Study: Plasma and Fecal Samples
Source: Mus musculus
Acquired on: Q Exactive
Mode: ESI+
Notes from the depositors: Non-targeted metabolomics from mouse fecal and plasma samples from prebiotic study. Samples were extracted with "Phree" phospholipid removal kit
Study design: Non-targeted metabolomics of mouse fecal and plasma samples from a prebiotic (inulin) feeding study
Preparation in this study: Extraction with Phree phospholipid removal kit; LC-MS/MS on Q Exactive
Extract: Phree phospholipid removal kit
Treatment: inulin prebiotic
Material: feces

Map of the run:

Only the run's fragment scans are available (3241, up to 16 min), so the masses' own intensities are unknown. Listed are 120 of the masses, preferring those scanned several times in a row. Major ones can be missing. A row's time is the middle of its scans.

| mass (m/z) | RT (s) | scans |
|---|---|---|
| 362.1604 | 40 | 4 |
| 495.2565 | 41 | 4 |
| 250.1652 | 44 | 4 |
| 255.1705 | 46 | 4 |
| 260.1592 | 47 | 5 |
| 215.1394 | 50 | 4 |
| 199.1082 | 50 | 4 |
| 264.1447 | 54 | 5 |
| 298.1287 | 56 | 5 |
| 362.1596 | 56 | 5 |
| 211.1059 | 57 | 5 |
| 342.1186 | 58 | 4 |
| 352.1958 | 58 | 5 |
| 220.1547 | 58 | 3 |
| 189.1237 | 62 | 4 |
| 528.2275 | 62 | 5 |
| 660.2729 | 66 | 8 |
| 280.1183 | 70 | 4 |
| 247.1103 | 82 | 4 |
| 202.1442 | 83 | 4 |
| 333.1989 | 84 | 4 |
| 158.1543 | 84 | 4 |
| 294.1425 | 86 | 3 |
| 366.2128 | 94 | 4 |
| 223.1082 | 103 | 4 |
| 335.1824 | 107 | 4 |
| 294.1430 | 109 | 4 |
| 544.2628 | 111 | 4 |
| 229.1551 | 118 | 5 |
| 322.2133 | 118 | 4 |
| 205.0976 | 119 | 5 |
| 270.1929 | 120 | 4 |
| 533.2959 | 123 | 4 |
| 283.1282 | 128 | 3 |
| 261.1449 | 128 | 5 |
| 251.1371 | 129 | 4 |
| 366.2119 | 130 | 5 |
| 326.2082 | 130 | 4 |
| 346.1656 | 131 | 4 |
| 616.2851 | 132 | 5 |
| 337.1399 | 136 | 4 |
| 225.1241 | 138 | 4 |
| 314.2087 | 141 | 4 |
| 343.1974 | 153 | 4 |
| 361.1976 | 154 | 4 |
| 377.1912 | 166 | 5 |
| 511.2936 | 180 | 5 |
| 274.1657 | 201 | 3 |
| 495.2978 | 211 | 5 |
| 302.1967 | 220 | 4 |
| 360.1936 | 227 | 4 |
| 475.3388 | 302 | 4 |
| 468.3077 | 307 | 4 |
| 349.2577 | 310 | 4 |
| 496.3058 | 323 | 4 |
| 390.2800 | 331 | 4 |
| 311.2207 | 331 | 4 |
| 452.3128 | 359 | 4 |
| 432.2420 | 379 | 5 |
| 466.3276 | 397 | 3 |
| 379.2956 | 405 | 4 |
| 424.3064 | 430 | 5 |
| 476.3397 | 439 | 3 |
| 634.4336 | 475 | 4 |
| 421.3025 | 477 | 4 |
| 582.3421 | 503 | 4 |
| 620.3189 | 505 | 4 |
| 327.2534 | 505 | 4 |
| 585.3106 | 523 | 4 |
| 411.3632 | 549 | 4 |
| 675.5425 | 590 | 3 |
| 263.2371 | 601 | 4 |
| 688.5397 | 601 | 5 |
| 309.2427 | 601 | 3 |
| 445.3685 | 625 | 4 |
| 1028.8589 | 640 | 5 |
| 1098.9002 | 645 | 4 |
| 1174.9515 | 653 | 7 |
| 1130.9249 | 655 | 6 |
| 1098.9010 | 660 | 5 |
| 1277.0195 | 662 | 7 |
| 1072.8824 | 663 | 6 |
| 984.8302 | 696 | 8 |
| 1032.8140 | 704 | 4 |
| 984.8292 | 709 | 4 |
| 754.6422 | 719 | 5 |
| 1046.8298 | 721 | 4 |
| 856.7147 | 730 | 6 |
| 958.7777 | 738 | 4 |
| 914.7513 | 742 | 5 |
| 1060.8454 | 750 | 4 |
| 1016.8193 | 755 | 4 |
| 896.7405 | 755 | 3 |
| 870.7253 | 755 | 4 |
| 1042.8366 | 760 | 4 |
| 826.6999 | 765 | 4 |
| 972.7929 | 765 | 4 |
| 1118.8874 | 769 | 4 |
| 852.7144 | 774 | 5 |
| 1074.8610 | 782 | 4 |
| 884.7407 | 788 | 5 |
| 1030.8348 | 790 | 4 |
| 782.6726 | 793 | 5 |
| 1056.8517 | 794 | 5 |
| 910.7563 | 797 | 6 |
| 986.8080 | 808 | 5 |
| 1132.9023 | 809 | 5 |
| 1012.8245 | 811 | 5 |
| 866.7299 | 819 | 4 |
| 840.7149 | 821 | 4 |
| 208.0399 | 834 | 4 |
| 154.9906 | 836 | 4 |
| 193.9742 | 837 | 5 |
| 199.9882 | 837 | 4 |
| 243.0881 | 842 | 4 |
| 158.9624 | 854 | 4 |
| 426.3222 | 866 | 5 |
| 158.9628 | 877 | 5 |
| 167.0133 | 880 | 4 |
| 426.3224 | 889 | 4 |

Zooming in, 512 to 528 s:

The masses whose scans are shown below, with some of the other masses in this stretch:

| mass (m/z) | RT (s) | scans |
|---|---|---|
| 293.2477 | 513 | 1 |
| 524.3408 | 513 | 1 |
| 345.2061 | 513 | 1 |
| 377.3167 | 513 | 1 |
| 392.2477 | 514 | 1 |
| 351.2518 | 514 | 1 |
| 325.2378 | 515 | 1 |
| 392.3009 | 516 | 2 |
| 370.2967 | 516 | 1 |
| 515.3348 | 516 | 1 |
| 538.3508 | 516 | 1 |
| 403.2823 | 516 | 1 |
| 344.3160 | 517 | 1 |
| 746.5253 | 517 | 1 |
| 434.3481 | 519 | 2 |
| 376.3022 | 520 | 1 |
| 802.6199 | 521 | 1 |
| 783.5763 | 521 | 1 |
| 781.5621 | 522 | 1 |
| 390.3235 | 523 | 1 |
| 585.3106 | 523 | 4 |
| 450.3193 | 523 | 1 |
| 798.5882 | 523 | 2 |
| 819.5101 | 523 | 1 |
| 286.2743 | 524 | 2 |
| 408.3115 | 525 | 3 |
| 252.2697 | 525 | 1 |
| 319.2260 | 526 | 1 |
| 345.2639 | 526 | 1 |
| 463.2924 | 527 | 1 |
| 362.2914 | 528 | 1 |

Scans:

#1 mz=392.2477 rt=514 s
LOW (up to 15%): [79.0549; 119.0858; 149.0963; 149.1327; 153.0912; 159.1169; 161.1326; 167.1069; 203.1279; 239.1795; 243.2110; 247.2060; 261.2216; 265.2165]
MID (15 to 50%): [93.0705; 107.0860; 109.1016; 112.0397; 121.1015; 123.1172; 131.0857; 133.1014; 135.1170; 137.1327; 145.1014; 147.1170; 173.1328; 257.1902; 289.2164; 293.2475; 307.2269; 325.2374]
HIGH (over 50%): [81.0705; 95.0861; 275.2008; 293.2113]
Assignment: Ion C19H38NO5S+, likely [M+NH4]+ of C19H34O5S; structure open. This scan alone may not settle the call. Confidence 0.71.
Fragment ions:
- m/z 79.0549 C6H7+
- m/z 81.0705 C6H9+
- m/z 93.0705 C7H9+
- m/z 95.0861 C7H11+
- m/z 107.0860 C8H11+
- m/z 109.1016 C8H13+
- m/z 119.0858 C9H11+
- m/z 121.1015 C9H13+
- m/z 123.1172 C9H15+
- m/z 131.0857 C10H11+
- m/z 133.1014 C10H13+
- m/z 135.1170 C10H15+
- m/z 137.1327 C10H17+
- m/z 145.1014 C11H13+
- m/z 147.1170 C11H15+
- m/z 149.0963 C10H13O+
- m/z 149.1327 C11H17+
- m/z 153.0912 C9H13O2+
- m/z 159.1169 C12H15+
- m/z 161.1326 C12H17+
- m/z 167.1069 C10H15O2+
- m/z 173.1328 C13H17+
- m/z 203.1279 C10H19O4+
- m/z 239.1795 C18H23+
- m/z 243.2110 C18H27+
- m/z 247.2060 C17H27O+
- m/z 257.1902 C18H25O+
- m/z 261.2216 C18H29O+
- m/z 265.2165 C17H29O2+
- m/z 275.2008 C18H27O2+
- m/z 289.2164 C19H29O2+
- m/z 293.2113 C18H29O3+
- m/z 293.2475 C19H33O2+
- m/z 307.2269 C19H31O3+
- m/z 325.2374 C19H33O4+

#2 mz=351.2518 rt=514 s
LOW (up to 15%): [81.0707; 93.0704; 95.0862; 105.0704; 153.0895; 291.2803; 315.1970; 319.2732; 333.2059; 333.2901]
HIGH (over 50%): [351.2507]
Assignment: Low-mass fragments fit 105.0704 C8H9+, 95.0862 C7H11+, 93.0704 C7H9+, 81.0707 C6H9+.

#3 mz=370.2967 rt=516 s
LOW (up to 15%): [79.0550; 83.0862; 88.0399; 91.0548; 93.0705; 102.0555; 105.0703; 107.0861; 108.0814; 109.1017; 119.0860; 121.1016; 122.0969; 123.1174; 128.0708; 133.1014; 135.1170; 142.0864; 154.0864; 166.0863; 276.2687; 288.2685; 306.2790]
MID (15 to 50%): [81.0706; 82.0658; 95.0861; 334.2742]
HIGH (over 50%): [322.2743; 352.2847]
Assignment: Tentative composition C21H40NO4+. Confidence 0.79.
Fragment ions:
- m/z 79.0550 C6H7+
- m/z 81.0706 C6H9+
- m/z 82.0658 C5H8N+
- m/z 83.0862 C6H11+
- m/z 88.0399 C3H6NO2+
- m/z 91.0548 C7H7+
- m/z 93.0705 C7H9+
- m/z 95.0861 C7H11+
- m/z 102.0555 C4H8NO2+
- m/z 105.0703 C8H9+
- m/z 107.0861 C8H11+
- m/z 108.0814 C7H10N+
- m/z 109.1017 C8H13+
- m/z 119.0860 C9H11+
- m/z 121.1016 C9H13+
- m/z 122.0969 C8H12N+
- m/z 123.1174 C9H15+
- m/z 128.0708 C6H10NO2+
- m/z 133.1014 C10H13+
- m/z 135.1170 C10H15+
- m/z 142.0864 C7H12NO2+
- m/z 154.0864 C8H12NO2+
- m/z 166.0863 C9H12NO2+
- m/z 276.2687 C19H34N+ (C2H6O4 lost)
- m/z 288.2685 C20H34N+
- m/z 306.2790 C20H36NO+ (CH2O2 + H2O lost)
- m/z 322.2743 C20H36NO2+ (CH4O2 lost)
- m/z 334.2742 C21H36NO2+ (2 H2O lost)
- m/z 352.2847 C21H38NO3+ (H2O lost)

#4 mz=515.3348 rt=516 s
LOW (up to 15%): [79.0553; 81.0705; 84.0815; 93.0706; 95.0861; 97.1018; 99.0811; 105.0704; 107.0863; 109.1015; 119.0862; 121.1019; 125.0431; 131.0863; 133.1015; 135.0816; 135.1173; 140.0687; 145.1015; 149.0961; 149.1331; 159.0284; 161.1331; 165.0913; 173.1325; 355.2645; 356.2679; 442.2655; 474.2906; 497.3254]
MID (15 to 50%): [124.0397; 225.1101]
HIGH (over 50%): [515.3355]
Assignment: Tentative composition C24H52O9P+. This ion alone may not settle the call.

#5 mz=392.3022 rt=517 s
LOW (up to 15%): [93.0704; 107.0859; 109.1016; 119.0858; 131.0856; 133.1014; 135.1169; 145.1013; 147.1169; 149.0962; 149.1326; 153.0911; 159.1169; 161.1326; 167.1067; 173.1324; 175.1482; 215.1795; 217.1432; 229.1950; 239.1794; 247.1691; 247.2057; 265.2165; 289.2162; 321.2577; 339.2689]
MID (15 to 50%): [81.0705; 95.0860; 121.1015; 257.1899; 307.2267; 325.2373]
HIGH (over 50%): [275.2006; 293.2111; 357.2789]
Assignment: Ion C20H42NO6+, likely [M+NH4]+ of C20H38O6; structure open. Confidence 0.73.
Fragment ions:
- m/z 81.0705 C6H9+
- m/z 93.0704 C7H9+
- m/z 95.0860 C7H11+
- m/z 107.0859 C8H11+
- m/z 109.1016 C8H13+
- m/z 119.0858 C9H11+
- m/z 121.1015 C9H13+
- m/z 131.0856 C10H11+
- m/z 133.1014 C10H13+
- m/z 135.1169 C10H15+
- m/z 145.1013 C11H13+
- m/z 147.1169 C11H15+
- m/z 149.0962 C10H13O+
- m/z 149.1326 C11H17+
- m/z 153.0911 C9H13O2+
- m/z 159.1169 C12H15+
- m/z 161.1326 C12H17+
- m/z 167.1067 C10H15O2+
- m/z 173.1324 C13H17+
- m/z 175.1482 C13H19+
- m/z 215.1795 C16H23+
- m/z 217.1432 C11H21O4+
- m/z 229.1950 C17H25+
- m/z 247.2057 C17H27O+
- m/z 265.2165 C17H29O2+
- m/z 275.2006 C18H27O2+
- m/z 289.2162 C19H29O2+
- m/z 293.2111 C18H29O3+
- m/z 307.2267 C19H31O3+
- m/z 325.2373 C19H33O4+
Candidates for C20H38O6 [M+NH4]+, with the chance of each:
- COC(CCCCCCCC(=O)O)C(CCCCCCCC(=O)O)OC (in silico): 0.10
- Dimethyl (+/-)-phloionate, COC(=O)CCCCCCCC(O)C(O)CCCCCCCC(=O)OC: 0.03
- none of these: 0.87

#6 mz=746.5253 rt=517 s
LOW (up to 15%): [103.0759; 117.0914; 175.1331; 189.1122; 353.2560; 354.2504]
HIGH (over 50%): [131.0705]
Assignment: Ion C36H76NO14+, likely [M+NH4]+ of C36H72O14; structure open. Confidence 0.73.
Fragment ions:
- m/z 103.0759 C5H11O2+
- m/z 117.0914 C6H13O2+
- m/z 131.0705 C6H11O3+
- m/z 175.1331 C9H19O3+
- m/z 189.1122 C9H17O4+
- m/z 354.2504 C16H36NO7+
Candidates for C36H72O14 [M+NH4]+, with the chance of each:
- CC(O)COC(C)COC(C)COC(C)COC(C)COC(C)COC(C)COC(C)COC(C)COC(C)COC(C)COC(C)C(=O)O (in silico): 0.10
- CC(O)COC(C)COC(C)COC(C)COC(C)COC(C)COC(C)COC(C)COC(C)COC(C)COC(C)COCCC(=O)O: 0.05
- none of these: 0.85

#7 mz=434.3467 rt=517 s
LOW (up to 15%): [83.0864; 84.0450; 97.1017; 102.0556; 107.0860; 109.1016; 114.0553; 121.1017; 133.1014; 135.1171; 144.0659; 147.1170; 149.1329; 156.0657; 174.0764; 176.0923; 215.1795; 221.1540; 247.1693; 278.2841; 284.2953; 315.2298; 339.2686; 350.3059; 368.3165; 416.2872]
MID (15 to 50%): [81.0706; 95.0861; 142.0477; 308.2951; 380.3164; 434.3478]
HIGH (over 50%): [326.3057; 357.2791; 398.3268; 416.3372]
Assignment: Ion C23H48NO6+, likely [M+H]+ of C23H47NO6; structure open. Confidence 0.94.
Fragment ions:
- m/z 81.0706 C6H9+
- m/z 83.0864 C6H11+
- m/z 84.0450 C4H6NO+
- m/z 95.0861 C7H11+
- m/z 97.1017 C7H13+
- m/z 102.0556 C4H8NO2+
- m/z 107.0860 C8H11+
- m/z 109.1016 C8H13+
- m/z 114.0553 C5H8NO2+
- m/z 121.1017 C9H13+
- m/z 133.1014 C10H13+
- m/z 135.1171 C10H15+
- m/z 144.0659 C6H10NO3+
- m/z 147.1170 C11H15+
- m/z 149.1329 C11H17+
- m/z 156.0657 C7H10NO3+
- m/z 174.0764 C7H12NO4+
- m/z 176.0923 C7H14NO4+
- m/z 215.1795 C16H23+
- m/z 221.1540 C14H21O2+
- m/z 284.2953 C18H38NO+
- m/z 308.2951 C20H38NO+
- m/z 326.3057 C20H40NO2+
- m/z 350.3059 C22H40NO2+
- m/z 368.3165 C22H42NO3+
- m/z 380.3164 C23H42NO3+ (3 H2O lost)
- m/z 398.3268 C23H44NO4+ (2 H2O lost)
- m/z 416.3372 C23H46NO5+ (H2O lost)
- m/z 434.3478 C23H48NO6+ (precursor)

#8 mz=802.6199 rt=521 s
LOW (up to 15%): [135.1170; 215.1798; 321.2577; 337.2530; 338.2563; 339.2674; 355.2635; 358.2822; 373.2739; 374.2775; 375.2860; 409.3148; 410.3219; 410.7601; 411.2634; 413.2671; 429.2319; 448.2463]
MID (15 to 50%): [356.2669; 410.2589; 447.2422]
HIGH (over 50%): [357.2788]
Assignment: [2M+NH4]+ of C24H40O4; probably Deoxycholic acid, CC(CCC(=O)O)C1CCC2C3CCC4CC(O)CCC4(C)C3CC(O)C12C or a near isomer. This ion alone may not settle the call. Confidence 0.73.
Fragment ions:
- m/z 135.1170 C10H15+
- m/z 215.1798 C16H23+
- m/z 321.2577 C24H33+
- m/z 337.2530 C24H33O+
- m/z 339.2674 C24H35O+
- m/z 355.2635 C24H35O2+
- m/z 357.2788 C24H37O2+
- m/z 373.2739 C24H37O3+
- m/z 411.2634 C22H37NO6+•

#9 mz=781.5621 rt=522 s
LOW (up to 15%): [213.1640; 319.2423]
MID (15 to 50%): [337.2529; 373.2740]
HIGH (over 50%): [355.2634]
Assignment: Ion formula C48H77O8+; adduct and structure open. Confidence 1.00.
Fragment ions:
- m/z 213.1640 C16H21+
- m/z 319.2423 C24H31+
- m/z 337.2529 C24H33O+
- m/z 355.2634 C24H35O2+
- m/z 373.2740 C24H37O3+

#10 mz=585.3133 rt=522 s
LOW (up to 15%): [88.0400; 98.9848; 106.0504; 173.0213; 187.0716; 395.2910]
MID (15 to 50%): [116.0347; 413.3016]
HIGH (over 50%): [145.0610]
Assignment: Tentative composition C25H50N2O11P+. This scan alone may not settle the call. Confidence 0.71.
Fragment ions:
- m/z 88.0400 C3H6NO2+
- m/z 98.9848 H4O4P+
- m/z 106.0504 C3H8NO3+
- m/z 116.0347 C4H6NO3+
- m/z 145.0610 C5H9N2O3+
- m/z 173.0213 C3H10O6P+
- m/z 187.0716 C7H11N2O4+
Candidates for C25H49N2O11P [M+H]+, with the chance of each:
- CC(C)CCCCCCCCCCCC(O)CC(=O)NCC(=O)NC(COP(=O)(O)OCC(O)CO)C(=O)O (in silico): 0.10
- none of these: 0.90

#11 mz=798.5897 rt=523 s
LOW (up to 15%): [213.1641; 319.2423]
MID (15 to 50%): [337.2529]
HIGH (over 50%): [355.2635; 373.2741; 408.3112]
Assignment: [2M+NH4]+ of C24H38O4; a weak lead is 7alpha-hydroxy-3-oxo-5beta-cholan-24-oate, CC(CCC(=O)O)C1CCC2C3C(O)CC4CC(=O)CCC4(C)C3CCC12C or something close to it. This ion alone may not settle the call. Confidence 0.62.
Fragment ions:
- m/z 213.1641 C16H21+
- m/z 319.2423 C24H31+
- m/z 337.2529 C24H33O+
- m/z 355.2635 C24H35O2+
- m/z 373.2741 C24H37O3+
- m/z 408.3112 C24H42NO4+

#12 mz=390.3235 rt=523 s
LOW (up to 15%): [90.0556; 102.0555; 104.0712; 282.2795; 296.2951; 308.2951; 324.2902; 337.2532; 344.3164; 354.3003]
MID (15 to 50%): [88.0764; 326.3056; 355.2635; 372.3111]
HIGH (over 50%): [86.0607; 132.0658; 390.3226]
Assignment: Ion C21H44NO5+, likely [M+H]+ of C21H43NO5; structure open. Confidence 0.99.
Fragment ions:
- m/z 86.0607 C4H8NO+
- m/z 88.0764 C4H10NO+
- m/z 90.0556 C3H8NO2+
- m/z 102.0555 C4H8NO2+
- m/z 104.0712 C4H10NO2+
- m/z 132.0658 C5H10NO3+
- m/z 282.2795 C18H36NO+
- m/z 296.2951 C19H38NO+ (C2H6O4 lost)
- m/z 308.2951 C20H38NO+
- m/z 324.2902 C20H38NO2+
- m/z 326.3056 C20H40NO2+ (CH2O2 + H2O lost)
- m/z 344.3164 C20H42NO3+ (CH2O2 lost)
- m/z 354.3003 C21H40NO3+ (2 H2O lost)
- m/z 372.3111 C21H42NO4+ (H2O lost)
- m/z 390.3226 C21H44NO5+ (precursor)
Candidates for C21H43NO5 [M+H]+, with the chance of each:
- CCCCCCCCCCCCCCC(O)C(O)C(CO)NC(C)C(=O)O (in silico): 0.18
- none of these: 0.82

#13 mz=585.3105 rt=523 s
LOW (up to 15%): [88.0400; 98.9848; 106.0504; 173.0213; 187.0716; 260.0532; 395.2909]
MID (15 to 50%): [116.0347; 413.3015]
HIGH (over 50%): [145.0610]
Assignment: Low-mass fragments fit 145.0610 C5H9N2O3+, 116.0347 C4H6NO3+, 106.0504 C3H8NO3+, 88.0400 C3H6NO2+.

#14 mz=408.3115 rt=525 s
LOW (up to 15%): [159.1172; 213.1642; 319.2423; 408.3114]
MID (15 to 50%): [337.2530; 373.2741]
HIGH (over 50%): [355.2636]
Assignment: Comes out with scan 11, and together they fit one molecule, C24H38O4, as [2M+NH4]+ there and [M+NH4]+ here. So this ion is probably C24H42NO4+.
Fragment ions:
- m/z 159.1172 C12H15+
- m/z 213.1642 C16H21+
- m/z 319.2423 C24H31+
- m/z 337.2530 C24H33O+
- m/z 355.2636 C24H35O2+ (2 H2O + NH3 lost)
- m/z 373.2741 C24H37O3+ (H2O + NH3 lost)
- m/z 408.3114 C24H42NO4+ (precursor)
Candidates for C24H38O4 [M+NH4]+, with the chance of each:
- 12alpha-hydroxy-3-oxo-5beta-cholan-24-oate, CC(CCC(=O)O)C1CCC2C3CCC4CC(=O)CCC4(C)C3CC(O)C12C: 0.28
- 7alpha-hydroxy-3-oxo-5beta-cholan-24-oate, CC(CCC(=O)O)C1CCC2C3C(O)CC4CC(=O)CCC4(C)C3CCC12C: 0.21
- CC(CCC(=O)O)C1CCC2C3CC(=O)C4CC(O)CCC4(C)C3CCC12C: 0.03
- none of these: 0.48

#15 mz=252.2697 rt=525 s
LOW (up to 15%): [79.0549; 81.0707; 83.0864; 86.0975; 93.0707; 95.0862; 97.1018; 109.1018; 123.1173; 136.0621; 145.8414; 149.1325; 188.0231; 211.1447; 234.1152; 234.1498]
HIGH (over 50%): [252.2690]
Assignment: Ion C17H34N+, likely [M+H]+ of C17H33N; structure open. Confidence 0.70.
Fragment ions:
- m/z 79.0549 C6H7+
- m/z 81.0707 C6H9+
- m/z 83.0864 C6H11+
- m/z 86.0975 C5H12N+
- m/z 93.0707 C7H9+
- m/z 95.0862 C7H11+
- m/z 97.1018 C7H13+
- m/z 109.1018 C8H13+
- m/z 123.1173 C9H15+
- m/z 252.2690 C17H34N+ (precursor)

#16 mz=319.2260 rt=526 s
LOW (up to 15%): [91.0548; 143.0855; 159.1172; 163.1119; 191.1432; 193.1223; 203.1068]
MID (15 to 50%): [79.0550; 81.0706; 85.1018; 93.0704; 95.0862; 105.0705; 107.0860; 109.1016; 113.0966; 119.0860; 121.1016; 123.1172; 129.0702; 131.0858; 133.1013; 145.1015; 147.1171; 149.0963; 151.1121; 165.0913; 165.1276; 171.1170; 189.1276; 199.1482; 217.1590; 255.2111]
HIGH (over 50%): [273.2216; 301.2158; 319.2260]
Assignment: Ion formula C20H31O3+; adduct and structure open. Confidence 1.00.
Fragment ions:
- m/z 79.0550 C6H7+
- m/z 81.0706 C6H9+
- m/z 85.1018 C6H13+
- m/z 91.0548 C7H7+
- m/z 93.0704 C7H9+
- m/z 95.0862 C7H11+
- m/z 105.0705 C8H9+
- m/z 107.0860 C8H11+
- m/z 109.1016 C8H13+
- m/z 113.0966 C7H13O+
- m/z 119.0860 C9H11+
- m/z 121.1016 C9H13+
- m/z 123.1172 C9H15+
- m/z 129.0702 C10H9+
- m/z 131.0858 C10H11+
- m/z 133.1013 C10H13+
- m/z 143.0855 C11H11+
- m/z 145.1015 C11H13+
- m/z 147.1171 C11H15+
- m/z 149.0963 C10H13O+
- m/z 151.1121 C10H15O+
- m/z 159.1172 C12H15+
- m/z 163.1119 C11H15O+
- m/z 165.0913 C10H13O2+
- m/z 165.1276 C11H17O+
- m/z 171.1170 C13H15+
- m/z 189.1276 C13H17O+
- m/z 191.1432 C13H19O+
- m/z 193.1223 C12H17O2+
- m/z 199.1482 C15H19+
- m/z 203.1068 C13H15O2+
- m/z 217.1590 C15H21O+
- m/z 255.2111 C19H27+ (CH2O2 + H2O lost)
- m/z 273.2216 C19H29O+ (CH2O2 lost)
- m/z 301.2158 C20H29O2+ (H2O lost)
- m/z 319.2260 C20H31O3+ (precursor)

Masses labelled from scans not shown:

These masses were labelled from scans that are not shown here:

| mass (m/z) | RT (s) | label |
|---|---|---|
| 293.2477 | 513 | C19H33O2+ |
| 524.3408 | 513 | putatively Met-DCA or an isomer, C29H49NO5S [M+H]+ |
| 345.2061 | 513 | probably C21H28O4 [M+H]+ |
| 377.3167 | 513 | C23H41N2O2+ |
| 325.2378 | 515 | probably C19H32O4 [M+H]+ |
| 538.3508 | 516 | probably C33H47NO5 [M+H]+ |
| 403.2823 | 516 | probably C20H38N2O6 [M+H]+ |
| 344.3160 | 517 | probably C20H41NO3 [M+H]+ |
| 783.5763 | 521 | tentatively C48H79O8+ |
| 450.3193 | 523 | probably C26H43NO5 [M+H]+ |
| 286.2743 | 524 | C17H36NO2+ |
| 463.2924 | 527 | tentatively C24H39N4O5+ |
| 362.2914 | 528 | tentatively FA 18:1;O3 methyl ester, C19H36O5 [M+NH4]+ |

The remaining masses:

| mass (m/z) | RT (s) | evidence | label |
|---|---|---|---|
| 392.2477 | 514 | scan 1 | probably C19H34O5S [M+NH4]+ |
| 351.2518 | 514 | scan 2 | no label |
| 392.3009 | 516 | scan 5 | probably C20H38O6 [M+NH4]+ |
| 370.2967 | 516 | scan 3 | tentatively C21H40NO4+ |
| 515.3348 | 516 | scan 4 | tentatively C24H52O9P+ |
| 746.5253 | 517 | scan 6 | probably C36H72O14 [M+NH4]+ |
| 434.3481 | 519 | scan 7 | probably C23H47NO6 [M+H]+ |
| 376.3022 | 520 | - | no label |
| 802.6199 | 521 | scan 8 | likely Deoxycholic acid or an isomer, C24H40O4 [2M+NH4]+ |
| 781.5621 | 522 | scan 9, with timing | probably [2M+H]+ of the molecule that gives 798.5882 (tentatively 7alpha-hydroxy-3-oxo-5beta-cholan-24-oate or an isomer) |
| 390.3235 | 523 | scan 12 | probably C21H43NO5 [M+H]+ |
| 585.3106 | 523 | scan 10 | tentatively C25H50N2O11P+ |
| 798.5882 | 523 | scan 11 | tentatively 7alpha-hydroxy-3-oxo-5beta-cholan-24-oate or an isomer, C24H38O4 [2M+NH4]+ |
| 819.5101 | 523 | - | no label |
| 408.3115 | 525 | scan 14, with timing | probably [M+NH4]+ of the molecule that gives 798.5882 (tentatively 7alpha-hydroxy-3-oxo-5beta-cholan-24-oate or an isomer) |
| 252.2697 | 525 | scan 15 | probably C17H33N [M+H]+ |
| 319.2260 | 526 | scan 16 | C20H31O3+ |
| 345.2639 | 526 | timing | probably [M+H]+ of the molecule that gives 362.2914 (tentatively FA 18:1;O3 methyl ester) |

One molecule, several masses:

- At 523 s, 3 masses probably come from one molecule, tentatively 7alpha-hydroxy-3-oxo-5beta-cholan-24-oate or an isomer (C24H38O4): 798.5882 [2M+NH4]+, 408.3115 [M+NH4]+ and 781.5621 [2M+H]+.
- At 528 s, 2 masses probably come from one molecule, tentatively FA 18:1;O3 methyl ester (C19H36O5): 362.2914 [M+NH4]+ and 345.2639 [M+H]+.